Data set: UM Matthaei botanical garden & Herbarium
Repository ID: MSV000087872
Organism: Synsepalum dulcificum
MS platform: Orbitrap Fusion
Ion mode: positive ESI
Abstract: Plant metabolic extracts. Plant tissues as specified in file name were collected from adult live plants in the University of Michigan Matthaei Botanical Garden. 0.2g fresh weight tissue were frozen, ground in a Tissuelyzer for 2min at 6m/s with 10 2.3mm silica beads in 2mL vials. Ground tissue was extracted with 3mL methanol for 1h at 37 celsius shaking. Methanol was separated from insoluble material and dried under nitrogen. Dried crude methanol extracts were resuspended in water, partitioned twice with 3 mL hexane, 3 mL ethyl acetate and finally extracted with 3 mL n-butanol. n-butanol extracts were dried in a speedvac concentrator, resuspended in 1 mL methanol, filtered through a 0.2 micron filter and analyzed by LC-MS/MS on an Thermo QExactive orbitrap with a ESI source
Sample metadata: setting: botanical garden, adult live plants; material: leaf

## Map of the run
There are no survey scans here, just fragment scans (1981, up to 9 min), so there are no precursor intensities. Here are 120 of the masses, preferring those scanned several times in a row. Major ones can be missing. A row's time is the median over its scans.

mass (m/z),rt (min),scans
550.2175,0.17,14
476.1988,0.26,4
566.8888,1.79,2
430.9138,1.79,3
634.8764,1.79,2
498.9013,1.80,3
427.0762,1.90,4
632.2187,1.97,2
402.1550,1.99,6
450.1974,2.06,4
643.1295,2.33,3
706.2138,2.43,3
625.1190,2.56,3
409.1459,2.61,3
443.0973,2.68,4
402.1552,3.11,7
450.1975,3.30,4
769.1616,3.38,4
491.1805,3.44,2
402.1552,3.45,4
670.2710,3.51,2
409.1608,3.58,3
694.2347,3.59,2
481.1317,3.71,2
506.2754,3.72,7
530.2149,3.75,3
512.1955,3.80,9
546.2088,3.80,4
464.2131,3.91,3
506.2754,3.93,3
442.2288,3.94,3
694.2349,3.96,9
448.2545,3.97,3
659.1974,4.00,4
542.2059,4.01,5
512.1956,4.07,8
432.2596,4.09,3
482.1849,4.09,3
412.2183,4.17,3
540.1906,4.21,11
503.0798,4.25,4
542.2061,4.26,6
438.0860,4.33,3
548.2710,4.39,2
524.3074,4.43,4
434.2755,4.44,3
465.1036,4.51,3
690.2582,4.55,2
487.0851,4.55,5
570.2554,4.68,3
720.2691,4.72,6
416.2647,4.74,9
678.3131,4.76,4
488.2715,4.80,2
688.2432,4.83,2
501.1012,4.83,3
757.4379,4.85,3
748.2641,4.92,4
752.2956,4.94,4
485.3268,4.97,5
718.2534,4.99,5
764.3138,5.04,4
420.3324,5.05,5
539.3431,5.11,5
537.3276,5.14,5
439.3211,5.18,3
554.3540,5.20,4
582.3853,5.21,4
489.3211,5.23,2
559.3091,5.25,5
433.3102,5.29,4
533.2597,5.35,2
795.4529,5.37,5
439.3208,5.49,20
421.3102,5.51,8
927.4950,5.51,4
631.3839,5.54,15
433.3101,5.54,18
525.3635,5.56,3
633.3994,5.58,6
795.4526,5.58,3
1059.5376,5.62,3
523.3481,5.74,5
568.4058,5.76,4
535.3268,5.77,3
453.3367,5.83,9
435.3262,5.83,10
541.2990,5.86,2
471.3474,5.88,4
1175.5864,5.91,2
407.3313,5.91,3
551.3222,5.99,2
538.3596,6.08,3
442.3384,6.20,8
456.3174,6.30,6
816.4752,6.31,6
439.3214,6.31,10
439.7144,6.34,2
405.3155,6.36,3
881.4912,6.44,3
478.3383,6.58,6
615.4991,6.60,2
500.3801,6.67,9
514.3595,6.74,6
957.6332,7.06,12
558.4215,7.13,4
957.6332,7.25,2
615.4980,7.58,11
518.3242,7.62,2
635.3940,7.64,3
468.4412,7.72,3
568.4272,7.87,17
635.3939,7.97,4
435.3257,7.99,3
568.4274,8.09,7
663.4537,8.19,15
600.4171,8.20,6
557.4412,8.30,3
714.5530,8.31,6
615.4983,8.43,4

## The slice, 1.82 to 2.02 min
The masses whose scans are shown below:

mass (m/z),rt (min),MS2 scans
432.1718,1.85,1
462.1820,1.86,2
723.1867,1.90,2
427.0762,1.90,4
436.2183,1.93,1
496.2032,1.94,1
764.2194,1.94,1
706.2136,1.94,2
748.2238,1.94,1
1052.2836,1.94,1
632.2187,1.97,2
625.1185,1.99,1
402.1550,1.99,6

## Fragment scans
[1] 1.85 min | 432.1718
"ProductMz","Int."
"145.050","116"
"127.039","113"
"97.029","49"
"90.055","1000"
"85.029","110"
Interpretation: Level 4: C15H30NO13+.
Assigned peaks: 85.029 = C4H5O2+; 97.029 = C5H5O2+; 127.039 = C6H7O3+; 145.050 = C6H9O4+

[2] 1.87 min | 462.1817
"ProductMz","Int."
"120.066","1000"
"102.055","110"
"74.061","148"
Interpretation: Small ions: 120.066 C4H10NO3+, 102.055 C4H8NO2+, 74.061 C3H8NO+. Candidate ion formulas, none certain: C16H32NO14+ 0.68; C29H24N3O3+ 0.25.

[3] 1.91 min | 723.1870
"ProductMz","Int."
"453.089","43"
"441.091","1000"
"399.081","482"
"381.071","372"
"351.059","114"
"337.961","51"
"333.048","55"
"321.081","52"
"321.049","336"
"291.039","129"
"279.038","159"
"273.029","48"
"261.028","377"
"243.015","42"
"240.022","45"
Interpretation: Losses from the precursor: C12H20O10 to 399.081. Candidate ion formulas, none certain: C23H39N4O20S+ 0.09.

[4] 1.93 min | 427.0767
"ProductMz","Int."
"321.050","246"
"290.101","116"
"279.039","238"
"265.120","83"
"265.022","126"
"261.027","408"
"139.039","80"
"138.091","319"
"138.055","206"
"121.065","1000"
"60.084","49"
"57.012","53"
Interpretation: Small ions: 139.039 C7H7O3+, 138.091 C8H12NO+, 138.055 C7H8NO2+, 121.065 C8H9O+.

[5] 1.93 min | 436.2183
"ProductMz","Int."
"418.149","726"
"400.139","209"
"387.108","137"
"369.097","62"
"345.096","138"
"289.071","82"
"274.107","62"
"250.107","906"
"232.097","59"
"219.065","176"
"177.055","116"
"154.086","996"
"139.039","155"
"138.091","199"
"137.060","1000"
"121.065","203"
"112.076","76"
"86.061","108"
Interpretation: Best ion formula, uncertain: C19H34NO10+.
Assigned peaks: 121.065 = C8H9O+; 137.060 = C8H9O2+; 139.039 = C7H7O3+; 154.086 = C8H12NO2+; 177.055 = C10H9O3+; 219.065 = C12H11O4+; 232.097 = C13H14NO3+

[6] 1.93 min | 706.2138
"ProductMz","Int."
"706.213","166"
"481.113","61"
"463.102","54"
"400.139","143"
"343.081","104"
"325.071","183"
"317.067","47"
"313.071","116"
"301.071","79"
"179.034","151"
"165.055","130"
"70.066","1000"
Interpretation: Likely formula C36H35NO14 ([M+H]+, ion C36H36NO14+). A better scan would help confirm this.
Assigned peaks: 70.066 = C4H8N+; 165.055 = C9H9O3+; 179.034 = C9H7O4+; 301.071 = C16H13O6+; 313.071 = C17H13O6+; 317.067 = C16H13O7+; 325.071 = C18H13O6+; 343.081 = C18H15O7+; 400.139 = C21H22NO7+; 463.102 = C25H19O9+; 481.113 = C25H21O10+; 706.213 = C36H36NO14+ precursor

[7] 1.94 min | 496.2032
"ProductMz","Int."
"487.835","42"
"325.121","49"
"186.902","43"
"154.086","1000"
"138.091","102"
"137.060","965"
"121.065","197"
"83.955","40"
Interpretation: The ion is C20H34NO13+. A better scan would help confirm this.
Assigned peaks: 121.065 = C8H9O+; 137.060 = C8H9O2+; 154.086 = C8H12NO2+

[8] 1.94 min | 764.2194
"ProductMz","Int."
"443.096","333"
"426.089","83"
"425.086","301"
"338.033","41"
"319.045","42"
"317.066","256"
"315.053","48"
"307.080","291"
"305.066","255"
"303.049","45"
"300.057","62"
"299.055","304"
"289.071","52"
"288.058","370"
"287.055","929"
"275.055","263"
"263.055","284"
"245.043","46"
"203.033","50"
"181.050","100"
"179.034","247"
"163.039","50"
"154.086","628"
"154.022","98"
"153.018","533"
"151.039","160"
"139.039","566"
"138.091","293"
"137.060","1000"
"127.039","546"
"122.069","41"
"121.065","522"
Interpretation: Best ion formula, uncertain: C38H38NO16+.
Assigned peaks: 121.065 = C8H9O+; 127.039 = C6H7O3+; 137.060 = C8H9O2+; 139.039 = C7H7O3+; 151.039 = C8H7O3+; 153.018 = C7H5O4+; 154.086 = C8H12NO2+; 163.039 = C9H7O3+; 179.034 = C9H7O4+; 181.050 = C9H9O4+; 203.033 = C11H7O4+; 263.055 = C13H11O6+; 275.055 = C14H11O6+; 287.055 = C15H11O6+; 289.071 = C15H13O6+; 299.055 = C16H11O6+; 305.066 = C15H13O7+; 317.066 = C16H13O7+; 319.045 = C15H11O8+; 425.086 = C22H17O9+

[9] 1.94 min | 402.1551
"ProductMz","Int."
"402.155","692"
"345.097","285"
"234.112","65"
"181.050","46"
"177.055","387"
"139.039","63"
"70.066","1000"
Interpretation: Best ion formula, uncertain: C21H24NO7+.
Possible structures for C21H23NO7 [M+H]+ (probability): Oc1cc(C2Oc3c(c(O)cc(O)c3C3CCN3C3CC3)CC2O)cc(O)c1O (in silico), p=0.11; none of these, p=0.89
Assigned peaks: 70.066 = C4H8N+; 139.039 = C7H7O3+; 177.055 = C10H9O3+; 181.050 = C9H9O4+; 234.112 = C13H16NO3+ loss of C8H8O4; 345.097 = C18H17O7+ loss of C3H7N; 402.155 = C21H24NO7+ precursor

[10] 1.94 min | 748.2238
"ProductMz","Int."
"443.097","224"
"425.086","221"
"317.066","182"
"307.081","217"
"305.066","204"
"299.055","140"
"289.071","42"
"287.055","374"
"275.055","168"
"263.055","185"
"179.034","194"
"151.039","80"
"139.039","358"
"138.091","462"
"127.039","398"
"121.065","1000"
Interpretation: Small ions: 139.039 C7H7O3+, 138.091 C8H12NO+, 127.039 C6H7O3+, 121.065 C8H9O+. Candidate ion formulas, none certain: C38H38NO15+ 0.47.

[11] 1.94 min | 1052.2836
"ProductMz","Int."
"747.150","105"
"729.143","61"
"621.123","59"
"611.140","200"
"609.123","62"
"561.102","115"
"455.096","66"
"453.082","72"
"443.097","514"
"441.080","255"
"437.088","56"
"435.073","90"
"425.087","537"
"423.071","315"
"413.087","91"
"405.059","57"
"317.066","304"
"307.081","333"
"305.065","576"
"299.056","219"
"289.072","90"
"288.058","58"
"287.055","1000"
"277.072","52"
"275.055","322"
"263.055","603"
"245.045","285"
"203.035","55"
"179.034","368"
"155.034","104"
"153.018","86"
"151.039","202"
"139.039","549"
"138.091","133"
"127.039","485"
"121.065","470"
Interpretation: Best ion formula, uncertain: C51H51NNaO22+. This ion alone may not settle the call.
Assigned peaks: 121.065 = C8H9O+; 127.039 = C6H7O3+; 138.091 = C8H12NO+; 139.039 = C7H7O3+; 151.039 = C8H7O3+; 153.018 = C7H5O4+; 155.034 = C7H7O4+; 179.034 = C9H7O4+; 203.035 = C11H7O4+; 245.045 = C13H9O5+; 263.055 = C13H11O6+; 275.055 = C14H11O6+; 277.072 = C14H13O6+; 287.055 = C15H11O6+; 299.056 = C16H11O6+; 305.065 = C15H13O7+; 307.081 = C15H15O7+; 317.066 = C16H13O7+; 405.059 = C20H14NaO8+; 413.087 = C21H17O9+; 423.071 = C22H15O9+; 425.087 = C22H17O9+; 435.073 = C23H15O9+; 437.088 = C23H17O9+; 441.080 = C20H18NaO10+; 453.082 = C23H17O10+; 455.096 = C21H20NaO10+; 611.140 = C30H27O14+

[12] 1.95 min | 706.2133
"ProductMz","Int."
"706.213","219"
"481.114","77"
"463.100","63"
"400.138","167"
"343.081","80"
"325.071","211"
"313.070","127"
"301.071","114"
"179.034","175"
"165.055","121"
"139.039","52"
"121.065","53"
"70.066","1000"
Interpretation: Likely formula C36H35NO14 ([M+H]+, ion C36H36NO14+). A better scan would help confirm this.
Assigned peaks: 70.066 = C4H8N+; 121.065 = C8H9O+; 139.039 = C7H7O3+; 165.055 = C9H9O3+; 179.034 = C9H7O4+; 301.071 = C16H13O6+; 313.070 = C17H13O6+; 325.071 = C18H13O6+; 343.081 = C18H15O7+; 400.138 = C18H24O10+•; 481.114 = C25H21O10+; 706.213 = C36H36NO14+ precursor

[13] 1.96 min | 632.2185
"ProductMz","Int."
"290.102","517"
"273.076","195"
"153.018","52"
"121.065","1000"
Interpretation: Best ion formula, uncertain: C27H38NO16+.
Assigned peaks: 121.065 = C8H9O+; 153.018 = C7H5O4+; 273.076 = C15H13O5+; 290.102 = C15H16NO5+

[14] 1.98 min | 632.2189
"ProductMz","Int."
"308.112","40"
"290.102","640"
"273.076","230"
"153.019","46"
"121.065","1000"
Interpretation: Best ion formula, uncertain: C27H38NO16+.
Assigned peaks: 121.065 = C8H9O+; 153.019 = C7H5O4+; 273.076 = C15H13O5+; 290.102 = C15H16NO5+; 308.112 = C15H18NO6+

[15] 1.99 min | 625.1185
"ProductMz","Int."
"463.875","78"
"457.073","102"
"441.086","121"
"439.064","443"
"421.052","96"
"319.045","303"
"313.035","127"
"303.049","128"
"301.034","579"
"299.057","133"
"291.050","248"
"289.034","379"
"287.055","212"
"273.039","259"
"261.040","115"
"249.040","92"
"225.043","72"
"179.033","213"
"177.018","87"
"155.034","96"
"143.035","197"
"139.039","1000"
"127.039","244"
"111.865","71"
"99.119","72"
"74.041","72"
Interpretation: Likely formula C30H24O15 ([M+H]+, ion C30H25O15+).
Assigned peaks: 127.039 = C6H7O3+; 139.039 = C7H7O3+; 143.035 = C6H7O4+; 155.034 = C7H7O4+; 177.018 = C9H5O4+; 179.033 = C9H7O4+; 249.040 = C12H9O6+; 261.040 = C13H9O6+; 273.039 = C14H9O6+; 287.055 = C15H11O6+; 289.034 = C14H9O7+; 291.050 = C14H11O7+; 301.034 = C15H9O7+; 313.035 = C16H9O7+; 319.045 = C15H11O8+

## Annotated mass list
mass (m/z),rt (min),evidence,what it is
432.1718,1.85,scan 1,C15H30NO13+
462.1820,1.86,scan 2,unknown
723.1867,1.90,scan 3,unknown
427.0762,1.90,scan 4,unknown
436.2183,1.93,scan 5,tentatively C19H34NO10+
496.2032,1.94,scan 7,probably C20H34NO13+
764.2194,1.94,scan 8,tentatively C38H38NO16+
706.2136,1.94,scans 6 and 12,probably C36H35NO14 [M+H]+
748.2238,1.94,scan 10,unknown
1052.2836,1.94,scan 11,tentatively C51H51NNaO22+
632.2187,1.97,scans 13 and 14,tentatively C27H38NO16+
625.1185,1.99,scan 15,probably C30H24O15 [M+H]+
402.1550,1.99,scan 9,tentatively C21H24NO7+